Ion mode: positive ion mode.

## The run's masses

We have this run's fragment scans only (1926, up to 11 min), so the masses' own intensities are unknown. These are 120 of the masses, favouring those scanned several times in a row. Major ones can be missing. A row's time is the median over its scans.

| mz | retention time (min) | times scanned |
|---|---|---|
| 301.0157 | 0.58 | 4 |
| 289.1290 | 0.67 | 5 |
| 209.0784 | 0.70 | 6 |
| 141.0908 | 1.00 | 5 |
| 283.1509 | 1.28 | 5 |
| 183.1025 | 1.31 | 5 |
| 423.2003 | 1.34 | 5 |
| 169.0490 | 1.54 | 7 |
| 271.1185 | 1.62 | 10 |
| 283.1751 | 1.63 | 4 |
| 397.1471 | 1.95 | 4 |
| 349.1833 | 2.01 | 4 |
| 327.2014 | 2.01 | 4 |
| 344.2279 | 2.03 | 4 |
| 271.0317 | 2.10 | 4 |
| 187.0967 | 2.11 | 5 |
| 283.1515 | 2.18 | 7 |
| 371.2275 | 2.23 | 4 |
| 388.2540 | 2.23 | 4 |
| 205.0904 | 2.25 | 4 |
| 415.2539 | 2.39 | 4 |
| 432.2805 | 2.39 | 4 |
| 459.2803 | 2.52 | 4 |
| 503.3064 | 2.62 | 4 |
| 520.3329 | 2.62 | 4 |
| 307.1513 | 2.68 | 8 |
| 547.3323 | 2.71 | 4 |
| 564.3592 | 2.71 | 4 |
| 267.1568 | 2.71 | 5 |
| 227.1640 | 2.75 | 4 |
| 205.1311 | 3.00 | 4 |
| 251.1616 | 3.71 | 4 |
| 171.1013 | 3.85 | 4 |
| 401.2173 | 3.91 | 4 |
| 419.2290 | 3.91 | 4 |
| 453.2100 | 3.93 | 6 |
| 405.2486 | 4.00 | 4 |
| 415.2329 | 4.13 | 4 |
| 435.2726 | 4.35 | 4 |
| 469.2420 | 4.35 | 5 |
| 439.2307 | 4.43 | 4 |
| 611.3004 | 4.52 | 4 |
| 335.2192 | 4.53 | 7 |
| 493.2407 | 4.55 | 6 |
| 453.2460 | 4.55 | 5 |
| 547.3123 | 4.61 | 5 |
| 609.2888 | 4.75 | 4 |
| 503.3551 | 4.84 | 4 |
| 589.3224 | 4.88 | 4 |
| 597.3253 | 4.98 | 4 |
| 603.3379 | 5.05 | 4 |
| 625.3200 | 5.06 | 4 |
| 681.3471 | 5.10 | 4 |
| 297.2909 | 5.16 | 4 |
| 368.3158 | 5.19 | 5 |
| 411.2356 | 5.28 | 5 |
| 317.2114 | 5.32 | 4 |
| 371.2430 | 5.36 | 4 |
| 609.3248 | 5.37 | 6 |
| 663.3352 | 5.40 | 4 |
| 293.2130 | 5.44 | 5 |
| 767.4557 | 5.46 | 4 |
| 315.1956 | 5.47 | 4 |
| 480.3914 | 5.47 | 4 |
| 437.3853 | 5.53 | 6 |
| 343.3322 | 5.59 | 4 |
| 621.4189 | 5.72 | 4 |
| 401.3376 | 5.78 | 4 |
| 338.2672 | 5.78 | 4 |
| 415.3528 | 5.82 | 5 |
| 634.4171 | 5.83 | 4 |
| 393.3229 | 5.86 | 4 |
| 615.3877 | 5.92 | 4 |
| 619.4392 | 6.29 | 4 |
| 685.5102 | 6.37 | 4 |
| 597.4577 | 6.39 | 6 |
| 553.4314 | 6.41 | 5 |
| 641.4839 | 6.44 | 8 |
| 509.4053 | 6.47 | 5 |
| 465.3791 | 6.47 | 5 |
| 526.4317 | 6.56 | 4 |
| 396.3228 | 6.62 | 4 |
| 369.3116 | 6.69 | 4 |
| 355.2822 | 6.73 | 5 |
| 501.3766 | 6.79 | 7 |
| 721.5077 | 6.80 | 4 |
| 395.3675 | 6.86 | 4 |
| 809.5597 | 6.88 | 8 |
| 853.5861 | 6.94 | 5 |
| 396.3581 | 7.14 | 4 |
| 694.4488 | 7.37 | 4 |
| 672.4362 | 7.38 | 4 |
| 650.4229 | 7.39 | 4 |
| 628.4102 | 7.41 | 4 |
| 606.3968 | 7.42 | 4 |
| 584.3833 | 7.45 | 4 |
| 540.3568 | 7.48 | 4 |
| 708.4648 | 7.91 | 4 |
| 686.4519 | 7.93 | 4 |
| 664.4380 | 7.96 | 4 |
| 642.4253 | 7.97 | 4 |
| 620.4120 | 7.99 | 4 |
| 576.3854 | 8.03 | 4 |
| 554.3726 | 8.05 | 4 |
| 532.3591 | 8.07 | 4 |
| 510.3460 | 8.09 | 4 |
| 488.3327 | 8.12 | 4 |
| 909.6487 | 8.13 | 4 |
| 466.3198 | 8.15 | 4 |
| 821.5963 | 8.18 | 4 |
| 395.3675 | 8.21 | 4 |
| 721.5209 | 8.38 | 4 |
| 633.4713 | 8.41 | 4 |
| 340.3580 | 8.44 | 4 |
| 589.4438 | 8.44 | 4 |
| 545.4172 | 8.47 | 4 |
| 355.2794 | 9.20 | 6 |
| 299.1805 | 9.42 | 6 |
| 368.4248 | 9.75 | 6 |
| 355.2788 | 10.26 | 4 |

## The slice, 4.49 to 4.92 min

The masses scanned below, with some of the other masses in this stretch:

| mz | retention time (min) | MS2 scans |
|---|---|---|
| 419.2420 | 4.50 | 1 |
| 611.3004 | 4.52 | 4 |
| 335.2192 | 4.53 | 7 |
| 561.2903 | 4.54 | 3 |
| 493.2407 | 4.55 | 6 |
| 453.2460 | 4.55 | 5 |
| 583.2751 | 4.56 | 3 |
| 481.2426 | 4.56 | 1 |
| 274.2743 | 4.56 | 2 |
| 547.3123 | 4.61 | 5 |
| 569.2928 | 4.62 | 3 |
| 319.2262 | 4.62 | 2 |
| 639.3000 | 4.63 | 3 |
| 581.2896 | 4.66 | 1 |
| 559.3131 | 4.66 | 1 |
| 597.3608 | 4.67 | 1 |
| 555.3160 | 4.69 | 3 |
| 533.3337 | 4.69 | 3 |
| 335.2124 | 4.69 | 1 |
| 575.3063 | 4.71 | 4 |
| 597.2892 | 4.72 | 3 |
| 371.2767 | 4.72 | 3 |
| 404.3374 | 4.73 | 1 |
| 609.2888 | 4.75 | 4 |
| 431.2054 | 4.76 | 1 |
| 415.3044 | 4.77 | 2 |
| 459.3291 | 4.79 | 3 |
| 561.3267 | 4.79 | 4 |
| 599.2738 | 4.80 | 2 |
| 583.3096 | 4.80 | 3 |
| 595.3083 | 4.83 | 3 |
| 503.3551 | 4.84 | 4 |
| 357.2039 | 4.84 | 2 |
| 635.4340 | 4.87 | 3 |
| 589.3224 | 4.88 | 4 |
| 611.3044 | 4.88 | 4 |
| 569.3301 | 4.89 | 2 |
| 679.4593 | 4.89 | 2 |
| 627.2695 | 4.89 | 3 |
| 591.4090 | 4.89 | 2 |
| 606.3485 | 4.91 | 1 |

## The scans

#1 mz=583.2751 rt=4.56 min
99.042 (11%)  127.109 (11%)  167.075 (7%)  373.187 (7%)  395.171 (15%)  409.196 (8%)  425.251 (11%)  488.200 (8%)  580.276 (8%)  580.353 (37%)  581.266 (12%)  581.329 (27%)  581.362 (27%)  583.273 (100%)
Formula: undetermined. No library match.

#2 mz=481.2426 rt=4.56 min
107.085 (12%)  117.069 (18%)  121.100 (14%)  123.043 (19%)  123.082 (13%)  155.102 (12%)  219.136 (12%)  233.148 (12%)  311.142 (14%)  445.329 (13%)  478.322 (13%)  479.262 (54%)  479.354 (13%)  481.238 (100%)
Fragments with one fitting formula: 117.069 C9H9+, 107.085 C8H11+. Formula: undetermined. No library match.

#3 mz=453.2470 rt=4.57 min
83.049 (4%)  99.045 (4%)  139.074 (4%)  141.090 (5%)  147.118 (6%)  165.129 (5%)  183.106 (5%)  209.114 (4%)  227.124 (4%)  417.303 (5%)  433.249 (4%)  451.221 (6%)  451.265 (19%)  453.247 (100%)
Fragments with one fitting formula: 83.049 C5H7O+. Formula: undetermined. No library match.

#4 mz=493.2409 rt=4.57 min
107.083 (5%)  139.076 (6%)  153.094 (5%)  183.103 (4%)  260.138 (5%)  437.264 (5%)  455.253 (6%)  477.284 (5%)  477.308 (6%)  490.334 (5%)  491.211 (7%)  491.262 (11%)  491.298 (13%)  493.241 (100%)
Ion formula probably C24H38NaO9+. This ion alone may not settle the call.

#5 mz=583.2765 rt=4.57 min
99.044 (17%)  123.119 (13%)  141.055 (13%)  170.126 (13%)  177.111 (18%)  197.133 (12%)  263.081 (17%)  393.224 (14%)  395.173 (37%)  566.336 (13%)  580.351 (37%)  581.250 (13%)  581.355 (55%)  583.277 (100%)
Fragments with one fitting formula: 141.055 C7H9O3+, 99.044 C5H7O2+. Formula: undetermined. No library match.

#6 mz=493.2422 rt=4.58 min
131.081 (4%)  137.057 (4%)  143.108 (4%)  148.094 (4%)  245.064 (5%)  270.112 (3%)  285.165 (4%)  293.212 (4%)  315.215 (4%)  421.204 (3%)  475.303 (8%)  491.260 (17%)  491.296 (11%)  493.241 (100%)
Ion formula probably C24H38NaO9+. This ion alone may not settle the call.

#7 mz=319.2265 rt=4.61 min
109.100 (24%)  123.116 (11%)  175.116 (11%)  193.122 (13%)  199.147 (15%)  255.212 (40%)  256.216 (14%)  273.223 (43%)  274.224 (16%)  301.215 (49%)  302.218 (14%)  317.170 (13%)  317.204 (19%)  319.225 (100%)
The ion is C20H31O3+. This scan alone may not settle the call.

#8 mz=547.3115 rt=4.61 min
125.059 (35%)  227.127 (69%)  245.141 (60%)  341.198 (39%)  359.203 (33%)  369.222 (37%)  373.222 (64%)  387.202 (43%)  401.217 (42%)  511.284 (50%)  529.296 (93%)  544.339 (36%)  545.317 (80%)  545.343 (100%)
Formula: undetermined. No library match.

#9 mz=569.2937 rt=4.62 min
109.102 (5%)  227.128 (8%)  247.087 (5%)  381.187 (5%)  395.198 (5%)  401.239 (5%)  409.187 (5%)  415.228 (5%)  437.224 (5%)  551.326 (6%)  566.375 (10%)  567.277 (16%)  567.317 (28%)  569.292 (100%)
Formula: undetermined. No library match.

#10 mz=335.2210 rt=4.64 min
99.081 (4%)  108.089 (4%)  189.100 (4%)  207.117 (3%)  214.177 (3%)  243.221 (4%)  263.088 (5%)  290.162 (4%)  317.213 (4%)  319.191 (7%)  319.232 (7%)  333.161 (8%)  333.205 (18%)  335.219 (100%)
The ion is C20H31O4+.

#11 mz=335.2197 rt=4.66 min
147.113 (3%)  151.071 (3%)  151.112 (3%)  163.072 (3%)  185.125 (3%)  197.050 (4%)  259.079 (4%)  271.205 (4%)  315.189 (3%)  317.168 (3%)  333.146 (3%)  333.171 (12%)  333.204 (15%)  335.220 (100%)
Ion formula probably C18H32NaO4+.

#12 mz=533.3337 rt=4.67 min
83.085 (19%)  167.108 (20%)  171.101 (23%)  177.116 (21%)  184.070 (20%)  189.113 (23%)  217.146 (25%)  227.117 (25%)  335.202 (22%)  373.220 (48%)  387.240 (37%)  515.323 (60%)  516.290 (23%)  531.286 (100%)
Ion formula probably C27H49O10+. This scan alone may not settle the call.

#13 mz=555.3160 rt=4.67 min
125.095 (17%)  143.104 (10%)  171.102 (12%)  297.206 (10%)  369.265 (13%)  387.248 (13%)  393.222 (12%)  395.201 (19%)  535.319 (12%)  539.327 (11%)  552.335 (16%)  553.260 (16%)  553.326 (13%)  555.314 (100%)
Ion formula probably C27H48NaO10+. This ion alone may not settle the call.

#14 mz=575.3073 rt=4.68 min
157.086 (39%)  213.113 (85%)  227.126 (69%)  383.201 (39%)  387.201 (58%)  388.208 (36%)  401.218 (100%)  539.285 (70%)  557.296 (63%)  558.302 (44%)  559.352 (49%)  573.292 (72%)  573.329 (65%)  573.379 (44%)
Ion formula probably C28H47O12+. This scan alone may not settle the call.

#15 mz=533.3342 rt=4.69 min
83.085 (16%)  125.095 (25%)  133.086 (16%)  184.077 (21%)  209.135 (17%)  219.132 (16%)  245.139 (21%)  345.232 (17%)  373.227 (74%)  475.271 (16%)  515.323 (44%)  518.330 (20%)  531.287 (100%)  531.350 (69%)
Ion formula probably C27H49O10+. This scan alone may not settle the call. Some main peaks are unassigned, so the spectrum may be mixed.

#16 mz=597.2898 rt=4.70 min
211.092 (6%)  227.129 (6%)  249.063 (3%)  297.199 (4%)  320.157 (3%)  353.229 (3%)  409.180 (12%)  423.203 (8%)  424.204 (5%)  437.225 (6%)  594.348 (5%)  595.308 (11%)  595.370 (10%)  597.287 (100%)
Ion formula probably C28H46NaO12+. This scan alone may not settle the call.

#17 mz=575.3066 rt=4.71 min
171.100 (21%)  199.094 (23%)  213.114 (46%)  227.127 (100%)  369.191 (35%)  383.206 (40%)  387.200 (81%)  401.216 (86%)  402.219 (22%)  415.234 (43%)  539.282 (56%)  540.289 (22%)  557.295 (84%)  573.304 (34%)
Ion formula probably C28H47O12+.
Peak formulas, by exact mass:
227.127 C12H19O4+
369.191 C19H29O7+
383.206 C20H31O7+
387.200 C19H31O8+
401.216 C20H33O8+
539.282 C28H43O10+ loss of 2 H2O
557.295 C28H45O11+ loss of H2O

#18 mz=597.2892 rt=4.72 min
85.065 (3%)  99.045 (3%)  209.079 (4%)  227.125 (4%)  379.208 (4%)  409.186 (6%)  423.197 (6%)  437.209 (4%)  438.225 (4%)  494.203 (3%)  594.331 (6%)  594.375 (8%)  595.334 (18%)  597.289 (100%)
Ion formula probably C28H46NaO12+. This scan alone may not settle the call.

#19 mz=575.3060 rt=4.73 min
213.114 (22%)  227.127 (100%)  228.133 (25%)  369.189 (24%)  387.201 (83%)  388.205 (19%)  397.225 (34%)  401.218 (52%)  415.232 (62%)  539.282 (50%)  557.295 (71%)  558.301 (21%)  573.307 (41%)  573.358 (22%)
Ion formula probably C28H47O12+. This scan alone may not settle the call.
Peak formulas, by exact mass:
227.127 C12H19O4+
369.189 C19H29O7+
387.201 C19H31O8+
415.232 C21H35O8+
539.282 C28H43O10+ loss of 2 H2O
557.295 C28H45O11+ loss of H2O

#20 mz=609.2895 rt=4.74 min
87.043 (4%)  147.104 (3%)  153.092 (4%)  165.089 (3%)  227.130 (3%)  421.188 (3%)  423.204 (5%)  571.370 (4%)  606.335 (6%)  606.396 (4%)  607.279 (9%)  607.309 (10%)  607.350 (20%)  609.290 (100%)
Fragments with one fitting formula: 87.043 C4H7O2+. Formula: undetermined. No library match.

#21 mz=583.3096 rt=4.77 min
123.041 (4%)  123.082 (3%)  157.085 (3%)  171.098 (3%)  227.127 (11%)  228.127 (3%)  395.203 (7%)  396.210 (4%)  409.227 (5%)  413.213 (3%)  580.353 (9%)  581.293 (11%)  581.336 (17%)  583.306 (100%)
The ion is C28H48NaO11+. This ion alone may not settle the call.

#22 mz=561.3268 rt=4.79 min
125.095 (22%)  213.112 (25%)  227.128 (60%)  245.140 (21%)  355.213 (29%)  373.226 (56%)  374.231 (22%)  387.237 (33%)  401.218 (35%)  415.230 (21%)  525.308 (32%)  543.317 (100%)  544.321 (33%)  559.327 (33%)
Ion formula probably C28H49O11+.
Peak formulas, by exact mass:
125.095 C8H13O+
213.112 C11H17O4+
387.237 C20H35O7+
401.218 C20H33O8+
415.230 C21H35O8+
543.317 C28H47O10+ loss of H2O

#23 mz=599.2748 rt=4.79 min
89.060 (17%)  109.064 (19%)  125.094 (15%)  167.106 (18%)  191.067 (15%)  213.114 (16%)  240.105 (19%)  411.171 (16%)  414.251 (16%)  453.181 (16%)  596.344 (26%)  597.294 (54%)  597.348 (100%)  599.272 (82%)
Fragments with one fitting formula: 89.060 C4H9O2+. Formula: undetermined. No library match.

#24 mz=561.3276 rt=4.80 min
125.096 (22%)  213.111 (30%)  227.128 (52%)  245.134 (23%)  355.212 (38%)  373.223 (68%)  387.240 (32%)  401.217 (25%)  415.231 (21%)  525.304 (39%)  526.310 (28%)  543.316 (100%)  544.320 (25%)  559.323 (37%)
Ion formula probably C28H49O11+.
Peak formulas, by exact mass:
125.096 C8H13O+
213.111 C11H17O4+
227.128 C12H19O4+
401.217 C20H33O8+
415.231 C21H35O8+
525.304 C28H45O9+ loss of 2 H2O
543.316 C28H47O10+ loss of H2O

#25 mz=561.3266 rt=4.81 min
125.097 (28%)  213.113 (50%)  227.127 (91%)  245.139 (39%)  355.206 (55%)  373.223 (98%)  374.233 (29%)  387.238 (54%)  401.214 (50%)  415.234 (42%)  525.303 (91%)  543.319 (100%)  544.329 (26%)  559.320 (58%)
The ion is C28H49O11+. This scan alone may not settle the call.

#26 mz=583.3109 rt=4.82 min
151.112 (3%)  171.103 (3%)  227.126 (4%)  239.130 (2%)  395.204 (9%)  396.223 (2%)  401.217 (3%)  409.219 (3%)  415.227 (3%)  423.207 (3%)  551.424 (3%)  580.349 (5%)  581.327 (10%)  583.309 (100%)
Ion formula probably C28H48NaO11+. This ion alone may not settle the call.

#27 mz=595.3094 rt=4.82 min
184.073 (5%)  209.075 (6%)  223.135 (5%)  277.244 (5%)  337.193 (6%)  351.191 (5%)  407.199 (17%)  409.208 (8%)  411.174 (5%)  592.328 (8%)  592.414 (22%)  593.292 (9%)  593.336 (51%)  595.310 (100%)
Ion formula probably C29H48NaO11+. This ion alone may not settle the call.

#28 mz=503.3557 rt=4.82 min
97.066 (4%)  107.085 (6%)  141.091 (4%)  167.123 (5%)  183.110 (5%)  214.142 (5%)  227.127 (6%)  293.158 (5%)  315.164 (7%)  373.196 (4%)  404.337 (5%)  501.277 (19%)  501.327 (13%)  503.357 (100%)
Fragments with one fitting formula: 141.091 C8H13O2+, 107.085 C8H11+. Formula: undetermined. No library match.

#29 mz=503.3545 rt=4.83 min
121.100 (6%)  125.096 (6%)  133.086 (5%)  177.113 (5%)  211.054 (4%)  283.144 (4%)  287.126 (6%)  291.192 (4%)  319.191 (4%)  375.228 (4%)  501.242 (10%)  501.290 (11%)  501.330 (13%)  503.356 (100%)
Fragments with one fitting formula: 133.086 C6H13O3+, 125.096 C8H13O+. Formula: undetermined. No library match.

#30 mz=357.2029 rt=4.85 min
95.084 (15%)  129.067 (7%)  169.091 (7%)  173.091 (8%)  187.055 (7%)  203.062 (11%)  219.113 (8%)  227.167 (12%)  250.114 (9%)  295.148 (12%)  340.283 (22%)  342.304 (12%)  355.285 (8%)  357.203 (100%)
Ion formula probably C20H30NaO4+. This scan alone may not settle the call.

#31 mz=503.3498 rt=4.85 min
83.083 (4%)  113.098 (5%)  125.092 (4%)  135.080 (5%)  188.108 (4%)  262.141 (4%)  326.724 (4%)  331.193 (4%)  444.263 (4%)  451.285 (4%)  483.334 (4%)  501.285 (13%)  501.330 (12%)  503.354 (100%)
Fragments with one fitting formula: 135.080 C9H11O+. Formula: undetermined. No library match.

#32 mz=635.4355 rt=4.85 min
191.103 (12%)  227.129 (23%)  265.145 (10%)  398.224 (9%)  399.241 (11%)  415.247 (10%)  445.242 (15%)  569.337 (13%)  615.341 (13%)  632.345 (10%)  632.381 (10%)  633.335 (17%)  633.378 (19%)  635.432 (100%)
Formula: undetermined. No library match.

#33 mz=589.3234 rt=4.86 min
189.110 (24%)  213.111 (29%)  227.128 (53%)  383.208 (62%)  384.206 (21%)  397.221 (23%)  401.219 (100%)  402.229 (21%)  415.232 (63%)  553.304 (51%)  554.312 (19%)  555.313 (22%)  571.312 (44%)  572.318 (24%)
Ion formula probably C29H49O12+. This scan alone may not settle the call.

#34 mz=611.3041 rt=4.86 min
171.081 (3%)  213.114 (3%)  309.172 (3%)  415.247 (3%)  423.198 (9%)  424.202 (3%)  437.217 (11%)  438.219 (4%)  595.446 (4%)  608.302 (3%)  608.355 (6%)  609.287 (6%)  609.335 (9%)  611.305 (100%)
The ion is C29H48NaO12+. This scan alone may not settle the call.

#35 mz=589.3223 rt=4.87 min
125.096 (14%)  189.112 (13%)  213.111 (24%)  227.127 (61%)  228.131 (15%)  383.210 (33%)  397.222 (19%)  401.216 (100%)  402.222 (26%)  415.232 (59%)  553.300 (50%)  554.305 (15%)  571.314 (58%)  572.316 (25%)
Ion formula probably C29H49O12+.
Peak formulas, by exact mass:
125.096 C8H13O+
189.112 C9H17O4+
213.111 C11H17O4+
227.127 C12H19O4+
397.222 C21H33O7+
401.216 C20H33O8+
415.232 C21H35O8+
553.300 C29H45O10+ loss of 2 H2O

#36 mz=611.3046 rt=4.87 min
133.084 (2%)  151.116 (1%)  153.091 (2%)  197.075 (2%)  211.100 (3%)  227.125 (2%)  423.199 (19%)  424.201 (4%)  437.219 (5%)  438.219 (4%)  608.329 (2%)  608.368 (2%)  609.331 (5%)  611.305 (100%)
Ion formula probably C29H48NaO12+.
Peak formulas, by exact mass:
153.091 C9H13O2+
227.125 C10H20NaO4+
611.305 precursor

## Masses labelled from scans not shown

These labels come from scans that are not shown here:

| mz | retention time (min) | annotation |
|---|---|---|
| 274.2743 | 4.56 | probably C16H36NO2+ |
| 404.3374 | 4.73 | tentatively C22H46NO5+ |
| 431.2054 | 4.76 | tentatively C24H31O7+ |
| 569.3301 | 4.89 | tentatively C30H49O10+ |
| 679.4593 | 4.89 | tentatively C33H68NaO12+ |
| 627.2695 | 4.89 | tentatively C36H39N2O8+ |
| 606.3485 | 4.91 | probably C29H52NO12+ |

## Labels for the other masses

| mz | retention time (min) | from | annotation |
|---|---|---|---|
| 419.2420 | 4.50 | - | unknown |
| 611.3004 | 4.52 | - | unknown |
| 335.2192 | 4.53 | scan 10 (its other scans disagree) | probably C20H31O4+ |
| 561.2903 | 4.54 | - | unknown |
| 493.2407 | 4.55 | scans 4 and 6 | tentatively C24H38NaO9+ |
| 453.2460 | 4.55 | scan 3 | unknown |
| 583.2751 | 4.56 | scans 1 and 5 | unknown |
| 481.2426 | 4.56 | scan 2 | unknown |
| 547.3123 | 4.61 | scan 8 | unknown |
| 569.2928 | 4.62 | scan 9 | unknown |
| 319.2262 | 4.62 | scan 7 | probably C20H31O3+ |
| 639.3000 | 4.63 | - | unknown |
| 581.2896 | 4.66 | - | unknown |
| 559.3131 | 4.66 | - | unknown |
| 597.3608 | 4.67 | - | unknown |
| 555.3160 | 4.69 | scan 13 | tentatively C27H48NaO10+ |
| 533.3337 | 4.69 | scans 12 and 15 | tentatively C27H49O10+ |
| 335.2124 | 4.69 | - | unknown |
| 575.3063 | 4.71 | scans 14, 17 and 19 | tentatively C28H47O12+ |
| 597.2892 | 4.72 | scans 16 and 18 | tentatively C28H46NaO12+ |
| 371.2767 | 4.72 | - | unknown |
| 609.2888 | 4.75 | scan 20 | unknown |
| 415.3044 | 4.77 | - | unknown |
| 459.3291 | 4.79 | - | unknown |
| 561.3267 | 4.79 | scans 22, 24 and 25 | tentatively C28H49O11+ |
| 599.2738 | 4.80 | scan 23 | unknown |
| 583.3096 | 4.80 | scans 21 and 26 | probably C28H48NaO11+ |
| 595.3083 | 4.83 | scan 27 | tentatively C29H48NaO11+ |
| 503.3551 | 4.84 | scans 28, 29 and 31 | unknown |
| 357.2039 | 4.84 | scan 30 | tentatively C20H30NaO4+ |
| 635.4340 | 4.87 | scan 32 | unknown |
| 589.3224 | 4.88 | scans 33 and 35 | tentatively C29H49O12+ |
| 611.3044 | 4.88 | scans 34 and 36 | probably C29H48NaO12+ |
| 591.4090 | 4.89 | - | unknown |